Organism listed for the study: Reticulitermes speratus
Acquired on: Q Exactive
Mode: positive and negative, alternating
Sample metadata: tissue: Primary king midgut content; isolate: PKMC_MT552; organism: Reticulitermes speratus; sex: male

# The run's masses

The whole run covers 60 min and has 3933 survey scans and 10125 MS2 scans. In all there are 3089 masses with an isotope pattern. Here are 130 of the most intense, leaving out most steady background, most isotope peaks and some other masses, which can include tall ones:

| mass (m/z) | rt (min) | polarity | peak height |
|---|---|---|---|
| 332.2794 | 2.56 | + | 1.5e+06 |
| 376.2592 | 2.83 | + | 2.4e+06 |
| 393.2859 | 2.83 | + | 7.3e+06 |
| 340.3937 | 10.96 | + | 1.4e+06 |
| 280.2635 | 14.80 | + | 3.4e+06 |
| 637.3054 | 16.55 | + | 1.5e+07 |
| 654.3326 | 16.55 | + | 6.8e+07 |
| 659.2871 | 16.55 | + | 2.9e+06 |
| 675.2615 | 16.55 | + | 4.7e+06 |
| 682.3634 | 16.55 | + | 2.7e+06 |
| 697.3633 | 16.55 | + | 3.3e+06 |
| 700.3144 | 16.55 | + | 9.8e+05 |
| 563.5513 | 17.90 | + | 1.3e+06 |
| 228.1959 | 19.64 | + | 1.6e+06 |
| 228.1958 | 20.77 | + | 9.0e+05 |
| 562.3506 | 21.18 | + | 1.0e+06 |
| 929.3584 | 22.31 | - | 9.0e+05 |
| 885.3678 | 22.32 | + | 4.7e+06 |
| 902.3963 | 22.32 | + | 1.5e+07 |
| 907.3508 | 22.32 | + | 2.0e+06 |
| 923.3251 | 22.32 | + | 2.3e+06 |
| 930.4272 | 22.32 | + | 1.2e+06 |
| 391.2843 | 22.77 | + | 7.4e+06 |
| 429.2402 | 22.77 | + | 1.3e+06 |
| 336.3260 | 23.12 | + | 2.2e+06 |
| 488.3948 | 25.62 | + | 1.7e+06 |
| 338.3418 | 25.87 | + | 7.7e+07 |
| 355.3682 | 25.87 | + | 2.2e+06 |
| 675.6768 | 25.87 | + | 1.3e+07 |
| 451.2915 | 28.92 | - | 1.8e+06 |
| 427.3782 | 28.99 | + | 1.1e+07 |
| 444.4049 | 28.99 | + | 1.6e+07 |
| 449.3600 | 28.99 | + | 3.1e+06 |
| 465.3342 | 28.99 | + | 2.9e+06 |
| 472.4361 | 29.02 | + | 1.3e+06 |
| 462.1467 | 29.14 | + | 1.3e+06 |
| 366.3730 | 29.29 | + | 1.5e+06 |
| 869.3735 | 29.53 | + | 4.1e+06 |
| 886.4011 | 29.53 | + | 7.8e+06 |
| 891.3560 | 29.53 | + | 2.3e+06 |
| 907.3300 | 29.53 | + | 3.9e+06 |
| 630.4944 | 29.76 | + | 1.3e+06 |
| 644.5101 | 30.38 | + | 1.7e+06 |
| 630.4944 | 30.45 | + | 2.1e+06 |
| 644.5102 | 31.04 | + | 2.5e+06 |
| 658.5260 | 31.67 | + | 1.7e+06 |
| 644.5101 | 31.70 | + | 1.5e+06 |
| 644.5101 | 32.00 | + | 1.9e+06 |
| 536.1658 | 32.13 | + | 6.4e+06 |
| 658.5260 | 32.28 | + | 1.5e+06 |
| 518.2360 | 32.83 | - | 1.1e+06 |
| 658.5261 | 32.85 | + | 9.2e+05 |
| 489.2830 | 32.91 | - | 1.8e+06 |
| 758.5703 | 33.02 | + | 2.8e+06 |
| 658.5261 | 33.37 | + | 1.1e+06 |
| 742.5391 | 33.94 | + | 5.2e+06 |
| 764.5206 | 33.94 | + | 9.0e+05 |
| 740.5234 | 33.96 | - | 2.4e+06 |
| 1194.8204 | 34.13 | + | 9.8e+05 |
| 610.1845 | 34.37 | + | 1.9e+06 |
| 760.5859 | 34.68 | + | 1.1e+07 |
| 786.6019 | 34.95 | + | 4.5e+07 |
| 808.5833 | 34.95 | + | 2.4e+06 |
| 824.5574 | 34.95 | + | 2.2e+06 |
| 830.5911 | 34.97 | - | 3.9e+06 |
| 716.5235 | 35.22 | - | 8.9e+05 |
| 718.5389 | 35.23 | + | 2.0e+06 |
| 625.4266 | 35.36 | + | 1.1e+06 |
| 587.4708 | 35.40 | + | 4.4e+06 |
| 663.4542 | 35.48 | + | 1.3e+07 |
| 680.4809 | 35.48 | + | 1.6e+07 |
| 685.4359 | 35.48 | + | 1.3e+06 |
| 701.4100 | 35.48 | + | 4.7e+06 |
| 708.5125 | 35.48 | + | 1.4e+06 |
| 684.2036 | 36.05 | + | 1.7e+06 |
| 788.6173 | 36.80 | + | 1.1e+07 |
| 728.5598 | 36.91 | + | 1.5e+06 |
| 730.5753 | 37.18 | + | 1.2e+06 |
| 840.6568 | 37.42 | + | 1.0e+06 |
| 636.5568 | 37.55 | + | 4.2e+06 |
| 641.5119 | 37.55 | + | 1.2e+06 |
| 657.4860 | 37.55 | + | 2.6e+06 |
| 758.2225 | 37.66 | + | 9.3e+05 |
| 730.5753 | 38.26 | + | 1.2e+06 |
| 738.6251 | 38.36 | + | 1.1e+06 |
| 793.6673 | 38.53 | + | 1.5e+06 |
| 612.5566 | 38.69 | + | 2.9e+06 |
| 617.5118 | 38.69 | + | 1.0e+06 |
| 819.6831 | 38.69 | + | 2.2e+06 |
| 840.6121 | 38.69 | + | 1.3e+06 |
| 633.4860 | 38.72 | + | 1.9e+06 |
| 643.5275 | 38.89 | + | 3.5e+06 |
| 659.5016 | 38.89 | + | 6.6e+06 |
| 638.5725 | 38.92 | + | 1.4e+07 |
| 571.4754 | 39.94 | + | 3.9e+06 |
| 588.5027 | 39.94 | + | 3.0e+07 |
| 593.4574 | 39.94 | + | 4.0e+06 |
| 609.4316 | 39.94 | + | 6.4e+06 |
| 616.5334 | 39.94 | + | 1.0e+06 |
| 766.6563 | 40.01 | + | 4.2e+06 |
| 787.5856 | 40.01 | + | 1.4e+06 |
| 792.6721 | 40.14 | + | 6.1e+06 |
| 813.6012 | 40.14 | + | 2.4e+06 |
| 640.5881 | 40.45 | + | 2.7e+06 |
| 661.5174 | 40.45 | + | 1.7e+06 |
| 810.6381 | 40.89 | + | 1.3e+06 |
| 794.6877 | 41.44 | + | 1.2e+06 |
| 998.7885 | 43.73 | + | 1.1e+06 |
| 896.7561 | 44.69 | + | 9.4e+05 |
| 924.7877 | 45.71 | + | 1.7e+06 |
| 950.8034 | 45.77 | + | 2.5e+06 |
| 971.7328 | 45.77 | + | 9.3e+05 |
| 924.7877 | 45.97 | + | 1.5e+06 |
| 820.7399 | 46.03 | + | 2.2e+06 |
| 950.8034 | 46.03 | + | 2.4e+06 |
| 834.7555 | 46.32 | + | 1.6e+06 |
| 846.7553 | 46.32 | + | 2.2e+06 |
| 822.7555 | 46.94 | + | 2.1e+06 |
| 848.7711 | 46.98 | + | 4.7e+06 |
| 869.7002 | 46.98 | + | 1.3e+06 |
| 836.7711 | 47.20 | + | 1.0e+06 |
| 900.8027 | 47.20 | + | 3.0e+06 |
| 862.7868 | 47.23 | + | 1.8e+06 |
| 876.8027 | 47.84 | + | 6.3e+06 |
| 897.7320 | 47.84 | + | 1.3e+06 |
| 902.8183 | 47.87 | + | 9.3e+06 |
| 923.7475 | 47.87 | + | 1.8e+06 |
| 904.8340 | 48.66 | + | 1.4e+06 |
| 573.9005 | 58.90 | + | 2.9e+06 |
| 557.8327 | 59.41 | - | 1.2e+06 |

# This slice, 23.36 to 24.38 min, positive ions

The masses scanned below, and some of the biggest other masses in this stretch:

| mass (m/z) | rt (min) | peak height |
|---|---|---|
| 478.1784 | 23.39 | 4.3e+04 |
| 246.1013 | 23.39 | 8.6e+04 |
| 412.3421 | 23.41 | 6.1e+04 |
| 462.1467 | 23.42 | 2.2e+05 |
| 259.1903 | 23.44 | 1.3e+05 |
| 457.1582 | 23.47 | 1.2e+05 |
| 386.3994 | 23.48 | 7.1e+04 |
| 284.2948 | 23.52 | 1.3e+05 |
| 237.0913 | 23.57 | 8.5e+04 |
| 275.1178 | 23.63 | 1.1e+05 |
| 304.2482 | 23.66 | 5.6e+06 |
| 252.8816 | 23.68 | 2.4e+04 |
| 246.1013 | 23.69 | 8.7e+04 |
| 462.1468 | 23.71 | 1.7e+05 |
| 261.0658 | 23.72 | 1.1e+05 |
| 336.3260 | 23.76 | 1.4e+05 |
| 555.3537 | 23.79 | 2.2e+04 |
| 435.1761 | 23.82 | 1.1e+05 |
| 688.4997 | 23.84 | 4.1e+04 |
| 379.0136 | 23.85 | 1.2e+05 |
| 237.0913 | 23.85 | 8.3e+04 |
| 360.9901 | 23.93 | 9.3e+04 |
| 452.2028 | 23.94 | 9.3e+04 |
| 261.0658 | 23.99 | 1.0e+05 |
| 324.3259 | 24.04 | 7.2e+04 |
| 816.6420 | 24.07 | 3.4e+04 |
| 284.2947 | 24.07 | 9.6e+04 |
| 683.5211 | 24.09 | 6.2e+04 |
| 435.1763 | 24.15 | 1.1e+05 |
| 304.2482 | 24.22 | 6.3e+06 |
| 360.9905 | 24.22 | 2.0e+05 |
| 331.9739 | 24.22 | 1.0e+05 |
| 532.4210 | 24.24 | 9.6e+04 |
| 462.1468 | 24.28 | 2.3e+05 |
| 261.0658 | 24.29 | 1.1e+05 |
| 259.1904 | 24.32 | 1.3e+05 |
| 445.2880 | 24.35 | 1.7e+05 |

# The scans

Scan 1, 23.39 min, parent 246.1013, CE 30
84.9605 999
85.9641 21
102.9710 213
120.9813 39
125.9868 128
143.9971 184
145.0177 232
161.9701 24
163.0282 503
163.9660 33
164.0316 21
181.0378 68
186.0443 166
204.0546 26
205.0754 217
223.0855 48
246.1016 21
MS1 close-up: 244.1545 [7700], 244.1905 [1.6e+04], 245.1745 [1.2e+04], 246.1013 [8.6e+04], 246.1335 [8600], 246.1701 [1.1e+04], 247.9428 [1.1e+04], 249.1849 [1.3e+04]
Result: Probably not a sample metabolite as such: calcium adduct ion, CaC9H20NO4+. Estimated probability 0.85.

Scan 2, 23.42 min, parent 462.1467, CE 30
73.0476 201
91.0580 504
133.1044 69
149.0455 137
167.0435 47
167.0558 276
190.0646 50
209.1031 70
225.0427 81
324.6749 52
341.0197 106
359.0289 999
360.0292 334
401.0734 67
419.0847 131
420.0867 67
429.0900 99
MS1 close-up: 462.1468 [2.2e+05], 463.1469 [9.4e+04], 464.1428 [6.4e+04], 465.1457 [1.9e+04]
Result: Likely siloxane background ion. Estimated probability 0.95.

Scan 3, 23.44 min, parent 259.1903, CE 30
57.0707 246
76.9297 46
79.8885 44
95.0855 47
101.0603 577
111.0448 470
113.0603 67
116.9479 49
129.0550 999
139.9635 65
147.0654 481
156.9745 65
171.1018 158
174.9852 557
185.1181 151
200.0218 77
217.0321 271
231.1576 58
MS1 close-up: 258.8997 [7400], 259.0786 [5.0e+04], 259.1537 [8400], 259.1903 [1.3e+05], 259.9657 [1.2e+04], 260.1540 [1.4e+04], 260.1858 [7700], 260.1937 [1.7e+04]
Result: Tentatively dibutyladipate, CCCCOC(=O)CCCCC(=O)OCCCC (C14H26O4, [M+H]+). Estimated probability 0.54. Likely class: Fatty Acyls.
Annotated peaks:
- 185.1181: C10H17O3+ (C4H10O lost)
- 171.1018: C9H15O3+ (C5H12O lost)
- 147.0654: C6H11O4+
- 129.0550: C6H9O3+
- 113.0603: C6H9O2+
- 111.0448: C6H7O2+
- 101.0603: C5H9O2+
- 95.0855: C7H11+
- 57.0707: C4H9+
Structure candidates for C14H26O4 [M+H]+, most likely first:
- 54% dibutyladipate, CCCCOC(=O)CCCCC(=O)OCCCC
- 19% Diisobutyl adipate, CC(C)COC(=O)CCCCC(=O)OCC(C)C
- 27% none of these

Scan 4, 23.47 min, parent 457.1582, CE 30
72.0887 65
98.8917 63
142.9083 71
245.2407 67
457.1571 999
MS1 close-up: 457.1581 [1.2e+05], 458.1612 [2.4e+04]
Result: The ion is C21H26N2NaO8+. This ion alone may not settle the call.

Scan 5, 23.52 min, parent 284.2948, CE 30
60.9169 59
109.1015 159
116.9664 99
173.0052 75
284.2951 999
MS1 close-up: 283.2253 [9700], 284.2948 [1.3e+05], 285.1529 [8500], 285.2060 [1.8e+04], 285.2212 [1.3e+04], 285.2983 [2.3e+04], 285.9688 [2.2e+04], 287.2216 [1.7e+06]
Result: The ion is C18H38NO+.

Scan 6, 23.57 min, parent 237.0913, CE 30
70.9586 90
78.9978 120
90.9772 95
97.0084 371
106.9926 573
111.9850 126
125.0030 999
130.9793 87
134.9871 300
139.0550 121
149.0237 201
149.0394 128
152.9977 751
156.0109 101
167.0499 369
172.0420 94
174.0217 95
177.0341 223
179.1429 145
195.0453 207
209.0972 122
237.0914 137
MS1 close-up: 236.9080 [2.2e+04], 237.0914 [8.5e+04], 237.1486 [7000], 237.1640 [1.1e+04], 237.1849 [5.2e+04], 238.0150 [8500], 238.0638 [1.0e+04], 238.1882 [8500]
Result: Formula: undetermined. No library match. The spectrum may be mixed.

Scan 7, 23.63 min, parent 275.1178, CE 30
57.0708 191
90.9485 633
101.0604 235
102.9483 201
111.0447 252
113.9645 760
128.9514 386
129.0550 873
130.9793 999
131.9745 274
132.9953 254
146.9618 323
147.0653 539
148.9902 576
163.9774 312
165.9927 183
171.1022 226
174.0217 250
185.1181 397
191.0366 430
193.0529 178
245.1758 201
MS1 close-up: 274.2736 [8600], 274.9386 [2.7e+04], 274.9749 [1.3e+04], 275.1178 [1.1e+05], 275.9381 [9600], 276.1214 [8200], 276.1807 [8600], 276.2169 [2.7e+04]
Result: Probably not a sample metabolite as such: iron adduct ion, FeC11H25NO3+. Estimated probability 0.91.

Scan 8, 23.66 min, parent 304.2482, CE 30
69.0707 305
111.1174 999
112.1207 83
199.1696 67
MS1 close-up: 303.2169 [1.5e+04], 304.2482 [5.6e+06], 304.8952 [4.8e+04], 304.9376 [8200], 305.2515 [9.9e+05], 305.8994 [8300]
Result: Likely 2,2,4-Trimethyl-1,3-pentadienol diisobutyrate, CC(C)C(=O)OCC(C)(C)C(OC(=O)C(C)C)C(C)C (C16H30O4, [M+NH4]+). Estimated probability 0.87. Likely class: Carboxylic acids and derivatives.
Annotated peaks:
- 199.1696: C12H23O2+
- 111.1174: C8H15+
- 69.0707: C5H9+
Structure candidates for C16H30O4 [M+NH4]+, most likely first:
- 87% 2,2,4-Trimethyl-1,3-pentadienol diisobutyrate, CC(C)C(=O)OCC(C)(C)C(OC(=O)C(C)C)C(C)C
- 4% (3-butanoyloxy-2,2,4-trimethylpentyl) butanoate, CCCC(=O)OCC(C)(C)C(OC(=O)CCC)C(C)C
- 9% none of these

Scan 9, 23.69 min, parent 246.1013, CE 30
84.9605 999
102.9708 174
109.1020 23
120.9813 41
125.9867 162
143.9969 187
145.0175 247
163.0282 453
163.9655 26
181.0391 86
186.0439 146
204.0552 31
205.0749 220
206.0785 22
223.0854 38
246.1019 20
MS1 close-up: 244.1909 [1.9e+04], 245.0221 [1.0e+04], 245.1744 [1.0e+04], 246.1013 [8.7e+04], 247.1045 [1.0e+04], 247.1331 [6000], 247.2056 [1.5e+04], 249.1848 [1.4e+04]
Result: Probably not a sample metabolite as such: calcium adduct ion, CaC9H20NO4+. Estimated probability 0.85.

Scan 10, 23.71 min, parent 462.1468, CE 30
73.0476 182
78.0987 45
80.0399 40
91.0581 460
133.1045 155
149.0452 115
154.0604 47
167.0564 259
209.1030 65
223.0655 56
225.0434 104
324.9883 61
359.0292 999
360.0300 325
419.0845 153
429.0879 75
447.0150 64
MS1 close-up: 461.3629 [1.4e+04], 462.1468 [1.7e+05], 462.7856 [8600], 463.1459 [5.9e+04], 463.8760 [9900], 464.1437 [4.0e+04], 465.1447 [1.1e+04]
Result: Likely siloxane background ion. Estimated probability 0.95.

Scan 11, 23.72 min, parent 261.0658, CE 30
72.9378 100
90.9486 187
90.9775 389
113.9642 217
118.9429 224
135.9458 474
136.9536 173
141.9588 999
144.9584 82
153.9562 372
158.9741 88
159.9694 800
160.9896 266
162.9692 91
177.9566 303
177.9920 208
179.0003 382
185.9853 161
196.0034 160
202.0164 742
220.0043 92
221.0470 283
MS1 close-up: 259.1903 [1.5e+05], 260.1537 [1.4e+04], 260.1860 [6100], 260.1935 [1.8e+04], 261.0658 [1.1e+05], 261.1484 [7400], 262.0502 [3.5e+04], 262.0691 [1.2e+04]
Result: Probably not a sample metabolite as such: iron adduct ion, FeC9H19NO4+. Estimated probability 0.83.

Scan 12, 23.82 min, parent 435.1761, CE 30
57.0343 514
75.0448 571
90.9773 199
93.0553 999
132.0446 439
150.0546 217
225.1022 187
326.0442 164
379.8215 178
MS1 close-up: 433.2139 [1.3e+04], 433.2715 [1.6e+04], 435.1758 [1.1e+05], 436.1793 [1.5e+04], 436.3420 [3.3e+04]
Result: Best ion formula, uncertain: C21H27N2O8+. Estimated probability 0.63.
Annotated peaks:
- 225.1022: C14H13N2O+
- 150.0546: C8H8NO2+
- 132.0446: C8H6NO+
- 93.0553: C3H9O3+
- 75.0448: C3H7O2+
- 57.0343: C3H5O+
Structure candidates for C21H26N2O8 [M+H]+, most likely first:
- 18% O=C(Nc1ccc(Cc2ccc(NC(=O)OCC(O)CO)cc2)cc1)OCC(O)CO (in silico)
- 82% none of these

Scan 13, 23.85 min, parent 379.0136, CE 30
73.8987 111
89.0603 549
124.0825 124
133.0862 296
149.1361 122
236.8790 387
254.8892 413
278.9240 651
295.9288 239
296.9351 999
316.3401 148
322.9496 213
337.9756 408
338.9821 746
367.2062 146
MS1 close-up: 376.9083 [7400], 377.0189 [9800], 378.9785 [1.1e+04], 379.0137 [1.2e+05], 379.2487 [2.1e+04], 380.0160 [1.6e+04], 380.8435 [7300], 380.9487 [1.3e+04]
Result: Likely inorganic or metal-containing ion. Estimated probability 0.80.

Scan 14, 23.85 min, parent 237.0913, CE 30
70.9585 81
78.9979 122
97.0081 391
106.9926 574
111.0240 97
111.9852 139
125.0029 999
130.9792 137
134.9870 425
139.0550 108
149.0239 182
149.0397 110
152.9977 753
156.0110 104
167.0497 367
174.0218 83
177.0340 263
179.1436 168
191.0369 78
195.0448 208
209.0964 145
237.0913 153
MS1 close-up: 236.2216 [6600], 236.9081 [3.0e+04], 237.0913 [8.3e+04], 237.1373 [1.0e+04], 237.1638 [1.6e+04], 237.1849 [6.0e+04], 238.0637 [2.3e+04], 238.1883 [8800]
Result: Formula: undetermined. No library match. The spectrum may be mixed.

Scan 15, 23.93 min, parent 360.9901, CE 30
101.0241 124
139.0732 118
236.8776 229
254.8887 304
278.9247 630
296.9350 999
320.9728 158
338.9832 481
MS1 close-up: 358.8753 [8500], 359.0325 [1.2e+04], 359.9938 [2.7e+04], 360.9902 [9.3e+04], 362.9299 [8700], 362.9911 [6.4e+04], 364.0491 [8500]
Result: Likely inorganic or metal-containing ion. Estimated probability 0.80.

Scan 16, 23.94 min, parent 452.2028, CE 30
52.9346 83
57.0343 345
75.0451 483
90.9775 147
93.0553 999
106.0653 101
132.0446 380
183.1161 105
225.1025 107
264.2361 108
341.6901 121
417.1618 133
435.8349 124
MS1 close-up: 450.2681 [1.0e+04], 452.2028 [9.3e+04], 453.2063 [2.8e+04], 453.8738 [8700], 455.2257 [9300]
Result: Ion C21H30N3O8+, likely [M+NH4]+ of C21H26N2O8; structure open. Estimated probability 0.88. Likely class: Benzene and substituted derivatives. A better scan would help confirm this.
Annotated peaks:
- 225.1025: C14H13N2O+
- 132.0446: C8H6NO+
- 106.0653: C7H8N+
- 93.0553: C3H9O3+
- 75.0451: C3H7O2+
- 57.0343: C3H5O+
Structure candidates for C21H26N2O8 [M+NH4]+, most likely first:
- 17% O=C(Nc1ccc(Cc2ccc(NC(=O)OCC(O)CO)cc2)cc1)OCC(O)CO (in silico)
- 5% O=C(Nc1ccc(Cc2ccc(NC(=O)OC(CO)CO)cc2)cc1)OC(CO)CO
- 78% none of these

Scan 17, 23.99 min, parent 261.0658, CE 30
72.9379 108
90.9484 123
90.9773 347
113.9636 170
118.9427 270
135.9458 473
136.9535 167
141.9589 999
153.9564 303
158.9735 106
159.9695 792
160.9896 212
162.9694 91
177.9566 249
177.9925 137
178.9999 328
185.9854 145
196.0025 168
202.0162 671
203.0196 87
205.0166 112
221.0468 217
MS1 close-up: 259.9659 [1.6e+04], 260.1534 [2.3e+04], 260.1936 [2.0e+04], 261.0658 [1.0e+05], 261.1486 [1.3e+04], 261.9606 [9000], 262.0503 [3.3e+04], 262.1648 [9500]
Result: Probably not a sample metabolite as such: iron adduct ion, FeC9H19NO4+. Estimated probability 0.83.

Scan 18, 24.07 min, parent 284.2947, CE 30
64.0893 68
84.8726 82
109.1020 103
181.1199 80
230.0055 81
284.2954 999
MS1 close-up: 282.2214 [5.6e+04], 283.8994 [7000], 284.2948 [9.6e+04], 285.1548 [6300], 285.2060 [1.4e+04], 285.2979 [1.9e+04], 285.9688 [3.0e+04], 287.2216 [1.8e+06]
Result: The ion is C18H38NO+.

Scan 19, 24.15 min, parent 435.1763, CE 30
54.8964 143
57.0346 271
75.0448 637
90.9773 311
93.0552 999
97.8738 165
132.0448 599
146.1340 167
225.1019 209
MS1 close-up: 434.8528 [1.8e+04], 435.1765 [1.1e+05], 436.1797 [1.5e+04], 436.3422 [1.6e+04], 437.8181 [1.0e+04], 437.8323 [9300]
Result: Best ion formula, uncertain: C21H27N2O8+. Estimated probability 0.63.
Annotated peaks:
- 132.0448: C8H6NO+
- 93.0552: C3H9O3+
- 75.0448: C3H7O2+
- 57.0346: C3H5O+
Structure candidates for C21H26N2O8 [M+H]+, most likely first:
- 18% O=C(Nc1ccc(Cc2ccc(NC(=O)OCC(O)CO)cc2)cc1)OCC(O)CO (in silico)
- 82% none of these

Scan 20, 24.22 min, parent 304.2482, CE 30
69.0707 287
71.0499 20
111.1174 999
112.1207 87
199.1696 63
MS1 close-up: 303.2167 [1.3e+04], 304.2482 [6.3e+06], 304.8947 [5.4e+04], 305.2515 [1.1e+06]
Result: Likely 2,2,4-Trimethyl-1,3-pentadienol diisobutyrate, CC(C)C(=O)OCC(C)(C)C(OC(=O)C(C)C)C(C)C (C16H30O4, [M+NH4]+). Estimated probability 0.87. Likely class: Carboxylic acids and derivatives.
Annotated peaks:
- 199.1696: C12H23O2+
- 111.1174: C8H15+
- 69.0707: C5H9+
Structure candidates for C16H30O4 [M+NH4]+, most likely first:
- 87% 2,2,4-Trimethyl-1,3-pentadienol diisobutyrate, CC(C)C(=O)OCC(C)(C)C(OC(=O)C(C)C)C(C)C
- 4% (3-butanoyloxy-2,2,4-trimethylpentyl) butanoate, CCCC(=O)OCC(C)(C)C(OC(=O)CCC)C(C)C
- 9% none of these

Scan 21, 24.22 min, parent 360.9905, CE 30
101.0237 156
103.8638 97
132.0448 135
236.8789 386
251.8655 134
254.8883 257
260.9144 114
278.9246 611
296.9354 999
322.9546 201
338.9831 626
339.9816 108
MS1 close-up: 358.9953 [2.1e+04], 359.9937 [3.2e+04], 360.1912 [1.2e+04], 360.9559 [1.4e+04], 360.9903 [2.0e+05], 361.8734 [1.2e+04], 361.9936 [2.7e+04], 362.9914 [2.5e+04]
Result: Likely inorganic or metal-containing ion. Estimated probability 0.80.

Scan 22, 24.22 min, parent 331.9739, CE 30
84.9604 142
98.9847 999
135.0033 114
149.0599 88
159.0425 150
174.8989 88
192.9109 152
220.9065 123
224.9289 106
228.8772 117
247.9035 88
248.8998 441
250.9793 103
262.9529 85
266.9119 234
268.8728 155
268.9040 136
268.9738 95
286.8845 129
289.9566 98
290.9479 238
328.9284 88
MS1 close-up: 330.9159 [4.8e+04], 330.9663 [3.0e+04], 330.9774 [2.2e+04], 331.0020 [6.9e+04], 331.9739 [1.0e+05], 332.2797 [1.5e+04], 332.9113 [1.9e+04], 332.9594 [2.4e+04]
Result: Likely inorganic or metal-containing ion. Estimated probability 0.80.

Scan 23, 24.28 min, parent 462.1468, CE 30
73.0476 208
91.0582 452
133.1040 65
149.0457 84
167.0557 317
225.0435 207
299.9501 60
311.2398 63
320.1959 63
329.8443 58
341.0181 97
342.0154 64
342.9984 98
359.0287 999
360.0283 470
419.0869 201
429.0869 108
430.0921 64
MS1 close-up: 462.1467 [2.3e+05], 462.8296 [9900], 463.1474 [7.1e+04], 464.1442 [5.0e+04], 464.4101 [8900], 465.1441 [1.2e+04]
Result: Likely siloxane background ion. Estimated probability 0.95.

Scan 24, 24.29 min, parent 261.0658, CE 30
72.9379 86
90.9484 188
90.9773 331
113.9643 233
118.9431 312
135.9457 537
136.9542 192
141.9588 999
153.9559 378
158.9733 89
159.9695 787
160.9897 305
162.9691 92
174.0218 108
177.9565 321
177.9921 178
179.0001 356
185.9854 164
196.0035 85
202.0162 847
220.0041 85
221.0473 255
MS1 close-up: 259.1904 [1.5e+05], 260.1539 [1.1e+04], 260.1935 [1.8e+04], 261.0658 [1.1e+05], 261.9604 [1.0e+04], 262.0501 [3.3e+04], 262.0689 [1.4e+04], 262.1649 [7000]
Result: Probably not a sample metabolite as such: iron adduct ion, FeC9H19NO4+. Estimated probability 0.83.

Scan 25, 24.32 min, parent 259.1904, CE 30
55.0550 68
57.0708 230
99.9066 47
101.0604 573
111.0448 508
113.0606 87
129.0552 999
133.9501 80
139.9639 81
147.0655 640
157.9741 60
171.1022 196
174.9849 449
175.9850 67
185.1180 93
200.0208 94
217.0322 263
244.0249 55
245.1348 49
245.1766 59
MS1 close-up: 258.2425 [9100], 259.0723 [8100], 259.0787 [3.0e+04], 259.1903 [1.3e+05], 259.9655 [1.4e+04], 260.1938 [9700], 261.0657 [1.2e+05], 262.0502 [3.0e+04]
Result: Tentatively dibutyladipate, CCCCOC(=O)CCCCC(=O)OCCCC (C14H26O4, [M+H]+). Estimated probability 0.54. Likely class: Fatty Acyls.
Annotated peaks:
- 185.1180: C10H17O3+ (C4H10O lost)
- 171.1022: C9H15O3+ (C5H12O lost)
- 147.0655: C6H11O4+
- 129.0552: C6H9O3+
- 113.0606: C6H9O2+
- 111.0448: C6H7O2+
- 101.0604: C5H9O2+
- 57.0708: C4H9+
- 55.0550: C4H7+
Structure candidates for C14H26O4 [M+H]+, most likely first:
- 54% dibutyladipate, CCCCOC(=O)CCCCC(=O)OCCCC
- 19% Diisobutyl adipate, CC(C)COC(=O)CCCCC(=O)OCC(C)C
- 27% none of these

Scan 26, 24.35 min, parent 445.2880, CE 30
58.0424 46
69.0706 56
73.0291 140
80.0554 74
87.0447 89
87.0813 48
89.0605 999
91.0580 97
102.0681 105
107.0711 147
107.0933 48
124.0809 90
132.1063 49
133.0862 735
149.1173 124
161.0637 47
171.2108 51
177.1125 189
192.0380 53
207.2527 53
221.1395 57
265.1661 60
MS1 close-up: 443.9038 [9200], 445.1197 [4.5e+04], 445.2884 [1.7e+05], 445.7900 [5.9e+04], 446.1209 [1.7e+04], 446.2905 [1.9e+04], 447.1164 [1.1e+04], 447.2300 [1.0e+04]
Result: Formula: undetermined. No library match.

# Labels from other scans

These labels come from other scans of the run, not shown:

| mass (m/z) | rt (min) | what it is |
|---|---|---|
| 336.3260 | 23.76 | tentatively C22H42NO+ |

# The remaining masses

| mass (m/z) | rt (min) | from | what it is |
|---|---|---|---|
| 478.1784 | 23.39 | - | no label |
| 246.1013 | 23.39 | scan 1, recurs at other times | probably a calcium adduct ion (perhaps background, or a peak's tail) |
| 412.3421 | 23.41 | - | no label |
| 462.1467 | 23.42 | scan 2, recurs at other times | probably a siloxane background ion (perhaps background, or a peak's tail) |
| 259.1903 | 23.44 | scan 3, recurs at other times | tentatively dibutyladipate, C14H26O4 [M+H]+, usually a lab contaminant (perhaps background, or a peak's tail) |
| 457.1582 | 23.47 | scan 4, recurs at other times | probably C21H26N2NaO8+ (perhaps background, or a peak's tail) |
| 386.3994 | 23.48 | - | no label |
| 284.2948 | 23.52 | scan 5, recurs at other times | probably C18H38NO+ (perhaps background, or a peak's tail) |
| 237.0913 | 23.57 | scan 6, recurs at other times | no label (perhaps background, or a peak's tail) |
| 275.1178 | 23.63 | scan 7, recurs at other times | probably an iron adduct ion (perhaps background, or a peak's tail) |
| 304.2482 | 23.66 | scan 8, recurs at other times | likely 2,2,4-Trimethyl-1,3-pentadienol diisobutyrate, C16H30O4 [M+NH4]+, usually a lab contaminant (perhaps background, or a peak's tail) |
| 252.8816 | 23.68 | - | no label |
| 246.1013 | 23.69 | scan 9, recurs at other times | probably a calcium adduct ion (perhaps background, or a peak's tail) |
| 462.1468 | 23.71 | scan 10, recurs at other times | probably a siloxane background ion (perhaps background, or a peak's tail) |
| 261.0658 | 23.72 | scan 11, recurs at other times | probably an iron adduct ion (perhaps background, or a peak's tail) |
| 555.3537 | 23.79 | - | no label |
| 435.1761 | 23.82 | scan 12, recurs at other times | tentatively C21H27N2O8+ (perhaps background, or a peak's tail) |
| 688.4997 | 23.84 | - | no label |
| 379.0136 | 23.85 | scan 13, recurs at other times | probably an inorganic or metal-containing ion (perhaps background, or a peak's tail) |
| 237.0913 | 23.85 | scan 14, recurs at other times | no label (perhaps background, or a peak's tail) |
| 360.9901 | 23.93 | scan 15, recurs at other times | probably an inorganic or metal-containing ion (perhaps background, or a peak's tail) |
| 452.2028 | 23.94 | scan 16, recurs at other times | probably C21H26N2O8 [M+NH4]+ (perhaps background, or a peak's tail) |
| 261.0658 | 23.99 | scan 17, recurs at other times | probably an iron adduct ion (perhaps background, or a peak's tail) |
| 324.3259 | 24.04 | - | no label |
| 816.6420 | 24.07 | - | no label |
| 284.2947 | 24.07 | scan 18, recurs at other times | probably C18H38NO+ (perhaps background, or a peak's tail) |
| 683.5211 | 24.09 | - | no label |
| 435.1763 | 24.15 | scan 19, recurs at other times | tentatively C21H27N2O8+ (perhaps background, or a peak's tail) |
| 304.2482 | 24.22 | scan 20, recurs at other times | likely 2,2,4-Trimethyl-1,3-pentadienol diisobutyrate, C16H30O4 [M+NH4]+, usually a lab contaminant (perhaps background, or a peak's tail) |
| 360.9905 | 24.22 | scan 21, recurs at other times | probably an inorganic or metal-containing ion (perhaps background, or a peak's tail) |
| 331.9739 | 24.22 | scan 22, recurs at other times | probably an inorganic or metal-containing ion (perhaps background, or a peak's tail) |
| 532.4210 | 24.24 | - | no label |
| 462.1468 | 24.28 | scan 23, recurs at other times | probably a siloxane background ion (perhaps background, or a peak's tail) |
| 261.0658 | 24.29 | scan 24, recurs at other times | probably an iron adduct ion (perhaps background, or a peak's tail) |
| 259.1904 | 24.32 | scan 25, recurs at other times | tentatively dibutyladipate, C14H26O4 [M+H]+, usually a lab contaminant (perhaps background, or a peak's tail) |
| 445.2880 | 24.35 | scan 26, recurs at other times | no label (perhaps background, or a peak's tail) |